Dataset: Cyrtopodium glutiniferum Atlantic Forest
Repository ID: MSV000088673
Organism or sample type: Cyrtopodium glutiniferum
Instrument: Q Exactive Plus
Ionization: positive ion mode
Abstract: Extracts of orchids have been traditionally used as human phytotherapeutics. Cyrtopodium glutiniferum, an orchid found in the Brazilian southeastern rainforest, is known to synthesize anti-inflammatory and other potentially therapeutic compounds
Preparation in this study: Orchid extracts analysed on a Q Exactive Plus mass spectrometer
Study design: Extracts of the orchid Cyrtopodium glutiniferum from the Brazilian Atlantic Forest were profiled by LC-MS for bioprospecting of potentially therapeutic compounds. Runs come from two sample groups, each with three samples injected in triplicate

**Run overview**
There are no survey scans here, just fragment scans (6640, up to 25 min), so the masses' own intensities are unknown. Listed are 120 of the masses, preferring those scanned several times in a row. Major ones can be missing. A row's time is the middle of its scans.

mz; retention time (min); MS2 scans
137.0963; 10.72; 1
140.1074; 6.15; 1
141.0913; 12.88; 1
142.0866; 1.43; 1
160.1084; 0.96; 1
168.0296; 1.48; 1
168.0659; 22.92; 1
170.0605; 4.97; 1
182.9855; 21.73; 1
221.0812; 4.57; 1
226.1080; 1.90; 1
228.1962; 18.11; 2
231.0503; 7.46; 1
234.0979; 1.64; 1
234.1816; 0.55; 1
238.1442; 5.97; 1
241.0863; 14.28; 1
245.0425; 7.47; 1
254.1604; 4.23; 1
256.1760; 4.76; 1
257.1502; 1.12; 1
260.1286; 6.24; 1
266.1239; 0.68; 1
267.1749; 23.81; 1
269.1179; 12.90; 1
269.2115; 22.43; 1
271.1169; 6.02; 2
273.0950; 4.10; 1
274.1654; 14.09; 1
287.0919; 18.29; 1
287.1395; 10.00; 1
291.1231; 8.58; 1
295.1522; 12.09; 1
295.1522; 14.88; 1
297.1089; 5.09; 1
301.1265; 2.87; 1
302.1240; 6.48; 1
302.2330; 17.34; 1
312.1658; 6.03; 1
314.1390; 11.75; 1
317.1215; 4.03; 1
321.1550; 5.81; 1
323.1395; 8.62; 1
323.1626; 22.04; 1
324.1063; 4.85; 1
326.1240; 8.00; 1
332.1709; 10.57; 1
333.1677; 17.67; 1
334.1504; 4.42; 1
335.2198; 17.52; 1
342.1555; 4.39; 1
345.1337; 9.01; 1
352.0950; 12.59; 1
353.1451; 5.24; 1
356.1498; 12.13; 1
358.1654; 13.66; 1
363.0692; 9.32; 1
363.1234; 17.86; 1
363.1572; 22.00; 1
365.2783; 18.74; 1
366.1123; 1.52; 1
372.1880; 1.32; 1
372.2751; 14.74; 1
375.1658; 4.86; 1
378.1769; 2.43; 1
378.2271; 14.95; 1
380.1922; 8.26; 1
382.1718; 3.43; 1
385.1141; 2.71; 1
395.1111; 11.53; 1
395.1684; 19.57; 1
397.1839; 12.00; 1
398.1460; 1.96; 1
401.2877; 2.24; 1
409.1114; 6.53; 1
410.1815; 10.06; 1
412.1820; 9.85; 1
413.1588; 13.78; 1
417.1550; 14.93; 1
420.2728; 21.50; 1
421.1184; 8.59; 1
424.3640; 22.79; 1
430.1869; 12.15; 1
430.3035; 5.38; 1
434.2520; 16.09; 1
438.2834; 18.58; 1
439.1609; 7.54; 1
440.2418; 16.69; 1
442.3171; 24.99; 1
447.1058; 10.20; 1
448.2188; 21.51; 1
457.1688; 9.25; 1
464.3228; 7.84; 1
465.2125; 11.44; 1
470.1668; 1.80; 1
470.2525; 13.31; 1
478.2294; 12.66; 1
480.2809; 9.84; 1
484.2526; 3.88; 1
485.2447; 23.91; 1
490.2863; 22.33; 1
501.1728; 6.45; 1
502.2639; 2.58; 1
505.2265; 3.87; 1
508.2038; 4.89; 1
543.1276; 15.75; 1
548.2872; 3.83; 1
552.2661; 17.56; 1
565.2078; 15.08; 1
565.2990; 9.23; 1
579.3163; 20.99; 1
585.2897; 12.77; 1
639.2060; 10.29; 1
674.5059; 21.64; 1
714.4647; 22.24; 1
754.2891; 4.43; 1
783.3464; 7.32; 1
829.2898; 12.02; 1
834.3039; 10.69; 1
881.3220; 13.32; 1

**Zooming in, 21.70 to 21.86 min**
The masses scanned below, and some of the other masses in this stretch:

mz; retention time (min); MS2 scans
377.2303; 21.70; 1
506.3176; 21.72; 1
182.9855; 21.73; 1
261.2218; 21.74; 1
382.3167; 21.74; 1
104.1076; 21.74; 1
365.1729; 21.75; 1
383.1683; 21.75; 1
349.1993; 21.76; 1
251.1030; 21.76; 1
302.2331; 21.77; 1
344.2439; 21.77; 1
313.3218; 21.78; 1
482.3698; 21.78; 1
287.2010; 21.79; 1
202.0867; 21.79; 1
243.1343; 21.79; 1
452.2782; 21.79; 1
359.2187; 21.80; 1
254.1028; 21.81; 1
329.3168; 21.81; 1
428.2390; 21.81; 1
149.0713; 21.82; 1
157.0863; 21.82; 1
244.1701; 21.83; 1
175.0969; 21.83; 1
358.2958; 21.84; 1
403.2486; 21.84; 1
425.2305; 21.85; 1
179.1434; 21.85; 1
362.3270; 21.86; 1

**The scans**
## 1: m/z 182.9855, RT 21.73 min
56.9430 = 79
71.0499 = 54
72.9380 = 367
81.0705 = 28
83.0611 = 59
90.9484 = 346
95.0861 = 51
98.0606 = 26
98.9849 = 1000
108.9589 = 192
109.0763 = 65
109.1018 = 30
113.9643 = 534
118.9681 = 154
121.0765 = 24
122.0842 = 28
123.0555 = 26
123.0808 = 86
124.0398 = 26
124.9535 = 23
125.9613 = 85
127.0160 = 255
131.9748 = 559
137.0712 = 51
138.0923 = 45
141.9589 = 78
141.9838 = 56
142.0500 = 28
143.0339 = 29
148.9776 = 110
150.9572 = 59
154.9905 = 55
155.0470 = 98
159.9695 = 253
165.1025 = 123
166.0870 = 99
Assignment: Likely inorganic or metal-containing ion. Estimated probability 0.80.

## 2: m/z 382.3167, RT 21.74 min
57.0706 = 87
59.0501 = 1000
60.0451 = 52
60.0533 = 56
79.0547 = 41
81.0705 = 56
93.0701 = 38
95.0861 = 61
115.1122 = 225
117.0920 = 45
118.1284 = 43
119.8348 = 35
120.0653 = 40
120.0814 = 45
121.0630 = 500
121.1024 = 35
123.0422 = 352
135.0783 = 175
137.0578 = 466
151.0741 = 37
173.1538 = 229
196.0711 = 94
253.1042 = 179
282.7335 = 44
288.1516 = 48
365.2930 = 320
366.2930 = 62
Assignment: By mass alone: 115.1122 C7H15O+, 95.0861 C7H11+, 81.0705 C6H9+, 60.0451 C2H6NO+, 57.0706 C4H9+.

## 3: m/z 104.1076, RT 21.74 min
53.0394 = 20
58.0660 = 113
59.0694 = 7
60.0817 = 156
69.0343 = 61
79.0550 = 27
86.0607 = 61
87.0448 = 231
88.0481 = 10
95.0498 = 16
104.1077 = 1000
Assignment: Composition C5H14NO+; not identified further.

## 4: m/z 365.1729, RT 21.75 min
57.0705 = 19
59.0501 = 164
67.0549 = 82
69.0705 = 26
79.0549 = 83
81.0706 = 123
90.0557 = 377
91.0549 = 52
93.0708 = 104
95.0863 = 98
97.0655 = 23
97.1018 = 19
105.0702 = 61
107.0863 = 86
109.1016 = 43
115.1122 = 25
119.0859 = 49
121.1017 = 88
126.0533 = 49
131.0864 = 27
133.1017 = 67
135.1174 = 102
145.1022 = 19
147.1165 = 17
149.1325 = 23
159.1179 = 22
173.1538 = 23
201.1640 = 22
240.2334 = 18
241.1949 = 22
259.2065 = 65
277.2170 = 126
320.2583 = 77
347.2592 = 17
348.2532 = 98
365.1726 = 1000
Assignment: Ion formula probably C18H30KO5+. Another ion of the same compound would help confirm this. Estimated probability 0.75.
Peaks:
  57.0705 C4H9+
  59.0501 C3H7O+
  67.0549 C5H7+
  69.0705 C5H9+
  79.0549 C6H7+
  81.0706 C6H9+
  91.0549 C7H7+
  93.0708 C7H9+
  95.0863 C7H11+
  97.0655 C6H9O+
  97.1018 C7H13+
  105.0702 C8H9+
  107.0863 C8H11+
  109.1016 C8H13+
  115.1122 C7H15O+
  119.0859 C9H11+
  121.1017 C9H13+
  131.0864 C10H11+
  133.1017 C10H13+
  135.1174 C10H15+
  145.1022 C11H13+
  149.1325 C11H17+
  159.1179 C12H15+
  173.1538 C10H21O2+
  201.1640 C15H21+
  365.1726 C18H30KO5+ (precursor)

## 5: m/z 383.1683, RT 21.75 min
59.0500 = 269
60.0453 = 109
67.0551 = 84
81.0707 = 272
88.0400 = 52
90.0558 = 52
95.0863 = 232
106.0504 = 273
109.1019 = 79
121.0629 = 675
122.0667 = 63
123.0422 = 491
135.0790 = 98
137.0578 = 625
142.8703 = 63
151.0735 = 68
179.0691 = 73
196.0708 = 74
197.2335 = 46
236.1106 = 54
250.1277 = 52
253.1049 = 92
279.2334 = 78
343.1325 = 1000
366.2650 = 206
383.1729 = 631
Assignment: By mass alone: 109.1019 C8H13+, 106.0504 C3H8NO3+, 95.0863 C7H11+, 90.0558 C3H8NO2+, 88.0400 C3H6NO2+, 81.0707 C6H9+.

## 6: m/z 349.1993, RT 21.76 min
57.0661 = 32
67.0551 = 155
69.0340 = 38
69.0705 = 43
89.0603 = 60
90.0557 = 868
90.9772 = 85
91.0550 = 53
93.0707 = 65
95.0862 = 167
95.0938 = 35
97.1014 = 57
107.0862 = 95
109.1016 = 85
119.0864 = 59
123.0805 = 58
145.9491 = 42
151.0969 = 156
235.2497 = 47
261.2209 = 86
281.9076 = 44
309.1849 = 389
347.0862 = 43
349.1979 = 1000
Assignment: By mass alone: 119.0864 C9H11+, 109.1016 C8H13+, 107.0862 C8H11+, 97.1014 C7H13+, 95.0862 C7H11+, 93.0707 C7H9+, 91.0550 C7H7+, 90.0557 C3H8NO2+, 89.0603 C4H9O2+.

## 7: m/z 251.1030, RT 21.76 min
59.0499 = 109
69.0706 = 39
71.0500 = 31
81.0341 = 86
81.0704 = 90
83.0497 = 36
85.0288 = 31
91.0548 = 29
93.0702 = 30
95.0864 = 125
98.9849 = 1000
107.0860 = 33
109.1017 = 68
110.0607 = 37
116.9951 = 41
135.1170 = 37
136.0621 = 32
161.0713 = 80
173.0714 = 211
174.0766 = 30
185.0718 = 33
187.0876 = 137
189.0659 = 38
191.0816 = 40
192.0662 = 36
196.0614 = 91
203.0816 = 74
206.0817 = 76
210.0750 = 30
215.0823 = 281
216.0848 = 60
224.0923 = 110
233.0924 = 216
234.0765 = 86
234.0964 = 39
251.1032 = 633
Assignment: Ion formula probably C12H15N2O4+. Estimated probability 0.55.
Possible structures for C12H14N2O4 [M+H]+ (probability):
  2-(furan-2-yl)-5-(2S,3S,4-trihydroxybutyl)pyrazine, OCC(O)C(O)Cc1cnc(-c2ccco2)cn1 10%
  2-(furan-2-yl)-6-(2S,3S,4-trihydroxybutyl)pyrazine, OCC(O)C(O)Cc1cncc(-c2ccco2)n1 10%
  none of these 80%
Peaks:
  59.0499 C3H7O+
  81.0341 C5H5O+
  81.0704 C6H9+
  95.0864 C7H11+
  109.1017 C8H13+
  161.0713 C9H9N2O+
  173.0714 C10H9N2O+
  187.0876 C11H11N2O+
  191.0816 C10H11N2O2+
  196.0614 C9H10NO4+
  203.0816 C11H11N2O2+
  206.0817 C11H12NO3+
  215.0823 C12H11N2O2+
  224.0923 C11H14NO4+
  233.0924 C12H13N2O3+
  234.0765 C12H12NO4+
  251.1032 C12H15N2O4+ (precursor)

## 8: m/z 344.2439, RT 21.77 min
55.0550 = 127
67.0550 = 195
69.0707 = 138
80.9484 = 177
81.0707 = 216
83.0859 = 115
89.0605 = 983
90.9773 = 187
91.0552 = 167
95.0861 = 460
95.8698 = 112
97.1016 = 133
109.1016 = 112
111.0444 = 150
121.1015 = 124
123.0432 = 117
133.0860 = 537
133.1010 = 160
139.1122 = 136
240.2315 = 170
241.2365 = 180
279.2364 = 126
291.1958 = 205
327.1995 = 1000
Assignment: Ion formula probably C18H34NO5+. Estimated probability 0.82.
Peaks:
  55.0550 C4H7+
  67.0550 C5H7+
  69.0707 C5H9+
  81.0707 C6H9+
  83.0859 C6H11+
  91.0552 C7H7+
  95.0861 C7H11+
  97.1016 C7H13+
  109.1016 C8H13+
  111.0444 C6H7O2+
  121.1015 C9H13+
  133.1010 C10H13+
  139.1122 C9H15O+

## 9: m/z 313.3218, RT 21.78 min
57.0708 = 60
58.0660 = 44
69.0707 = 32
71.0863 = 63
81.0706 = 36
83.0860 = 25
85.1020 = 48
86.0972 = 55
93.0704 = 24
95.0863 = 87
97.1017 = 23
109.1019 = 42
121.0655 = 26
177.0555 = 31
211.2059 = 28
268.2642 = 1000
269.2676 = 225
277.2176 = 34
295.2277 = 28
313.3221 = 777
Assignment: [M+H]+ of C19H40N2O; probably N-[3-(dimethylamino)propyl]tetradecanamide, CCCCCCCCCCCCCC(=O)NCCCN(C)C or a near isomer. Estimated probability 0.78.
Peaks:
  57.0708 C4H9+
  58.0660 C3H8N+
  71.0863 C5H11+
  85.1020 C6H13+
  86.0972 C5H12N+
  95.0863 C7H11+
  109.1019 C8H13+
  268.2642 C17H34NO+
  313.3221 C19H41N2O+ (precursor)

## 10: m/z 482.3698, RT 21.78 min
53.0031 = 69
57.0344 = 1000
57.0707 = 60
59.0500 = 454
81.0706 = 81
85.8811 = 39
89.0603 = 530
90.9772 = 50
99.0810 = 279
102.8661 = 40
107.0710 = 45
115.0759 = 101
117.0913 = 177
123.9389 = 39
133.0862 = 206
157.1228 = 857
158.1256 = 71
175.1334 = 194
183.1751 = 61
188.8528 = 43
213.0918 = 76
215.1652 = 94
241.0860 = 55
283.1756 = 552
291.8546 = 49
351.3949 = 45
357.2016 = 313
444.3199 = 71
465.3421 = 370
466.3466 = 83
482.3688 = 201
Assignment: Ion C24H52NO8+, likely [M+NH4]+ of C24H48O8; structure open. Estimated probability 0.87.
Peaks:
  53.0031 C3HO+
  57.0344 C3H5O+
  57.0707 C4H9+
  59.0500 C3H7O+
  81.0706 C6H9+
  89.0603 C4H9O2+
  99.0810 C6H11O+
  107.0710 C4H11O3+
  115.0759 C6H11O2+
  117.0913 C6H13O2+
  133.0862 C6H13O3+
  157.1228 C9H17O2+
  175.1334 C9H19O3+
  183.1751 C12H23O+
  215.1652 C12H23O3+
  283.1756 C12H27O7+
  482.3688 C24H52NO8+ (precursor)

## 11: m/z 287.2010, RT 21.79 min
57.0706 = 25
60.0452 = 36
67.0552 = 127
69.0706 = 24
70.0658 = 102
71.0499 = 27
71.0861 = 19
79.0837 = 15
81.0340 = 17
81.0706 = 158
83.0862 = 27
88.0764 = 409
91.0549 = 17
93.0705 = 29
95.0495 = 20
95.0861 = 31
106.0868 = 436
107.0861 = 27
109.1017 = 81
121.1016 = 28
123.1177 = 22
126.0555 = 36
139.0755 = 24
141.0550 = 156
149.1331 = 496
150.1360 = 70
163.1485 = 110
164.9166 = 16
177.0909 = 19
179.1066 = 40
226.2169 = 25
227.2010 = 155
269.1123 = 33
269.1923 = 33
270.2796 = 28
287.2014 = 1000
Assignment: By mass alone: 163.1485 C12H19+, 149.1331 C11H17+, 121.1016 C9H13+, 109.1017 C8H13+, 107.0861 C8H11+, 95.0861 C7H11+, 93.0705 C7H9+, 83.0862 C6H11+, 81.0706 C6H9+, 71.0499 C4H7O+, 70.0658 C4H8N+, 60.0452 C2H6NO+, 57.0706 C4H9+. Often a marker: 70.0658 (proline immonium); isomers are possible.

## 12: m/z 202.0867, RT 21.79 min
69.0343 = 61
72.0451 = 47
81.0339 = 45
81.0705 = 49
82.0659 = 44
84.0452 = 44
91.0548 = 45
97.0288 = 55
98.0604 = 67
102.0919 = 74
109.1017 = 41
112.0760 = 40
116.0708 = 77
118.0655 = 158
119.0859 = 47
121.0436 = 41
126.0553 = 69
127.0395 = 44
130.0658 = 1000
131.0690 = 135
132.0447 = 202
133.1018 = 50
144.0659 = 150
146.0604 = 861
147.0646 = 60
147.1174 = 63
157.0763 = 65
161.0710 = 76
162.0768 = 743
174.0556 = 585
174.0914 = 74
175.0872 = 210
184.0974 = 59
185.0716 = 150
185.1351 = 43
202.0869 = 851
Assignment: Precursor loses C2H4 to 174.0556. By mass alone: 146.0604 C9H8NO+, 132.0447 C8H6NO+, 130.0658 C9H8N+, 118.0655 C8H8N+, 97.0288 C5H5O2+, 69.0343 C4H5O+. Often a marker: 130.0658 (indole methylene); isomers are possible.

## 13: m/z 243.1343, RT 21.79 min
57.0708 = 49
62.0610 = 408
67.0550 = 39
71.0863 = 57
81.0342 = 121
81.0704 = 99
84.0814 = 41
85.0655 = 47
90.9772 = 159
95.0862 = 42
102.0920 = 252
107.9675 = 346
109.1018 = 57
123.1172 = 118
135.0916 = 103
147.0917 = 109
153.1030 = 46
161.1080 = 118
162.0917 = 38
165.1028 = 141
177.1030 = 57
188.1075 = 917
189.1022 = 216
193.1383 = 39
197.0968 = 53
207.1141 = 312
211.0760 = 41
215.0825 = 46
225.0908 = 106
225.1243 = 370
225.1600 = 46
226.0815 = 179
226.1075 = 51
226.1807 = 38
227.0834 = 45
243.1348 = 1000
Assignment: Ion formula probably C11H19N2O4+. Estimated probability 0.77.
Peaks:
  57.0708 C4H9+
  62.0610 C2H8NO+
  67.0550 C5H7+
  71.0863 C5H11+
  81.0342 C5H5O+
  81.0704 C6H9+
  84.0814 C5H10N+
  85.0655 C5H9O+
  95.0862 C7H11+
  102.0920 C5H12NO+
  109.1018 C8H13+
  123.1172 C9H15+
  135.0916 C8H11N2+
  147.0917 C9H11N2+
  153.1030 C8H13N2O+
  161.1080 C10H13N2+
  162.0917 C10H12NO+
  165.1028 C9H13N2O+
  177.1030 C10H13N2O+
  207.1141 C11H15N2O2+
  225.1243 C11H17N2O3+
  243.1348 C11H19N2O4+ (precursor)

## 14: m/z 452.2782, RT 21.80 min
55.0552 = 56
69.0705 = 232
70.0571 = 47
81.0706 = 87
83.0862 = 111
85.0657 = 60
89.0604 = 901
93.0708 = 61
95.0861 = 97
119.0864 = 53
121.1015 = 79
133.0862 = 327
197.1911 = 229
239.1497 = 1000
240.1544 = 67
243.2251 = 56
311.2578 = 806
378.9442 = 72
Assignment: Composition C21H43NO7P+; not identified further.

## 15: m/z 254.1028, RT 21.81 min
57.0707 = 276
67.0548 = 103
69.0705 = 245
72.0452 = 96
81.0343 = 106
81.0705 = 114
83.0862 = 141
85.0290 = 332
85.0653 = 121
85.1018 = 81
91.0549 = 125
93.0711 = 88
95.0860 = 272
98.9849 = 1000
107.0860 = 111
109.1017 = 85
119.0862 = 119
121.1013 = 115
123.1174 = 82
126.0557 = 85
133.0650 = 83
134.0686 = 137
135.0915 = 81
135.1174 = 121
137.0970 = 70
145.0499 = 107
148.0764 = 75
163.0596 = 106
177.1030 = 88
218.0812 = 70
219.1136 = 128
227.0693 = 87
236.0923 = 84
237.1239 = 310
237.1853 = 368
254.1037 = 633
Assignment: Ion formula probably C12H16NO5+. The call may need more than this one scan. Estimated probability 0.60.
Peaks:
  57.0707 C4H9+
  67.0548 C5H7+
  69.0705 C5H9+
  72.0452 C3H6NO+
  81.0343 C5H5O+
  81.0705 C6H9+
  83.0862 C6H11+
  85.0290 C4H5O2+
  85.0653 C5H9O+
  85.1018 C6H13+
  91.0549 C7H7+
  93.0711 C7H9+
  95.0860 C7H11+
  107.0860 C8H11+
  109.1017 C8H13+
  119.0862 C9H11+
  121.1013 C9H13+
  123.1174 C9H15+
  126.0557 C6H8NO2+
  133.0650 C9H9O+
  135.1174 C10H15+
  137.0970 C9H13O+
  145.0499 C6H9O4+
  148.0764 C9H10NO+
  236.0923 C12H14NO4+
  254.1037 C12H16NO5+ (precursor)

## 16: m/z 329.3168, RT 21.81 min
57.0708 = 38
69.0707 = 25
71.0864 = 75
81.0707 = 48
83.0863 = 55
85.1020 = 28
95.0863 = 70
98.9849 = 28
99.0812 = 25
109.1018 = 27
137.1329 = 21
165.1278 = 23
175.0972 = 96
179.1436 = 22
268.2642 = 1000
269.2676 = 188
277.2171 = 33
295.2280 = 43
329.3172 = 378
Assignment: [M+H]+ of C19H40N2O2; a weak lead is N,N-dimethyl-3-(tetradecanoylamino)propan-1-amine oxide, CCCCCCCCCCCCCC(=O)NCCC[N+](C)(C)[O-] or something close to it. Estimated probability 0.70.
Peaks:
  71.0864 C5H11+
  81.0707 C6H9+
  83.0863 C6H11+
  95.0863 C7H11+
  268.2642 C17H34NO+
  329.3172 C19H41N2O2+ (precursor)

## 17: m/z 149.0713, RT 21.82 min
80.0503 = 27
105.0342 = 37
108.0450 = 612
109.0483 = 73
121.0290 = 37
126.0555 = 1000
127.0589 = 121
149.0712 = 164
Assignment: Ion formula probably C8H9N2O+. Some main peaks are unassigned, so the spectrum may be mixed.

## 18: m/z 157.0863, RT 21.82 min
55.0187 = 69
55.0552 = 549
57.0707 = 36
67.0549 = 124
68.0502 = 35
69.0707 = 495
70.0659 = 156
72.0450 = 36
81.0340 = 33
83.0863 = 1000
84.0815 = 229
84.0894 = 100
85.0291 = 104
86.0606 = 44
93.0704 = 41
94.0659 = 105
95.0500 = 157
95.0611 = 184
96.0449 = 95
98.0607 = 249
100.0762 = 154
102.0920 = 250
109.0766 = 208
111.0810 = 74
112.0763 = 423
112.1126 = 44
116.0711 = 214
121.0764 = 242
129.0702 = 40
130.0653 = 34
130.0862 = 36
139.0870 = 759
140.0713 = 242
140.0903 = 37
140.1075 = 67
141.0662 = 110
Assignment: Precursor loses C2H2O3 to 83.0863. By mass alone: 141.0662 C6H9N2O2+, 116.0711 C5H10NO2+, 112.0763 C6H10NO+, 111.0810 C7H11O+, 109.0766 C6H9N2+, 100.0762 C5H10NO+, 98.0607 C5H8NO+, 96.0449 C5H6NO+, 95.0611 C5H7N2+, 95.0500 C6H7O+, 94.0659 C6H8N+, 85.0291 C4H5O2+, 84.0815 C5H10N+, 83.0863 C6H11+, 69.0707 C5H9+, 67.0549 C5H7+. Often a marker: 84.0815 (lysine or pipecolate immonium); isomers are possible.

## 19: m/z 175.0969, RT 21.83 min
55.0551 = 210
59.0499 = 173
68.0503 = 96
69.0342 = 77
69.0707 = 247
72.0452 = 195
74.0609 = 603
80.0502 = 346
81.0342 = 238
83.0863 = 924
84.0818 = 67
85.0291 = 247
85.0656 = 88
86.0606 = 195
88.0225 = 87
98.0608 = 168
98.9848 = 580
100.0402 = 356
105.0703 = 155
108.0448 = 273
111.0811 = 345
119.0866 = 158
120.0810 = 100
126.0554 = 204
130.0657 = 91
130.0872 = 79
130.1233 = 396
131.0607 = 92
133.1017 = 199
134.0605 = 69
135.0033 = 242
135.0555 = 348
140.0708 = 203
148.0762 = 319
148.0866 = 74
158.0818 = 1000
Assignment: Composition C8H15O4+; not identified further. Another ion of the same compound would help confirm this. Some main peaks are unassigned, so the spectrum may be mixed.

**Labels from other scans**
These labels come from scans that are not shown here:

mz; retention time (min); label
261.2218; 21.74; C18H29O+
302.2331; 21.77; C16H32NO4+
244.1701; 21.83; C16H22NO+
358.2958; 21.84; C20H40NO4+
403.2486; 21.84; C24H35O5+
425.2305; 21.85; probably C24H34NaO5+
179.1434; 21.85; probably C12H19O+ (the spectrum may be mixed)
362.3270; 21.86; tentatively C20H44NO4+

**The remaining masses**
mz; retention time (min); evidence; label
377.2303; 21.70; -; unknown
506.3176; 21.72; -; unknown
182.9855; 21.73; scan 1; probably an inorganic or metal-containing ion
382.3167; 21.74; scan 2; unknown
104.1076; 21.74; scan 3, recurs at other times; probably C5H14NO+ (perhaps background, or a peak's tail)
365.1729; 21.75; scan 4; tentatively C18H30KO5+
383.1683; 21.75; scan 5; unknown
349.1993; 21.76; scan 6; unknown
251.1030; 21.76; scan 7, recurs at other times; tentatively C12H15N2O4+ (perhaps background, or a peak's tail)
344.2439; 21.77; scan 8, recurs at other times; tentatively C18H34NO5+ (perhaps background, or a peak's tail)
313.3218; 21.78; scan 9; likely N-[3-(dimethylamino)propyl]tetradecanamide or an isomer, C19H40N2O [M+H]+, usually a lab contaminant
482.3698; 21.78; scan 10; probably C24H48O8 [M+NH4]+
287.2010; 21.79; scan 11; unknown
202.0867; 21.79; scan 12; unknown
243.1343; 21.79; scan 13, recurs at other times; tentatively C11H19N2O4+ (perhaps background, or a peak's tail)
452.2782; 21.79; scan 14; probably C21H43NO7P+
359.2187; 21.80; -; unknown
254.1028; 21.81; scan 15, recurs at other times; tentatively C12H16NO5+ (perhaps background, or a peak's tail)
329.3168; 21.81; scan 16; tentatively N,N-dimethyl-3-(tetradecanoylamino)propan-1-amine oxide or an isomer, C19H40N2O2 [M+H]+, usually a lab contaminant
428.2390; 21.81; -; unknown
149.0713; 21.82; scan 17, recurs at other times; tentatively C8H9N2O+ (the spectrum may be mixed) (perhaps background, or a peak's tail)
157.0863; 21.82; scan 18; unknown
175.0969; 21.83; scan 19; probably C8H15O4+ (the spectrum may be mixed)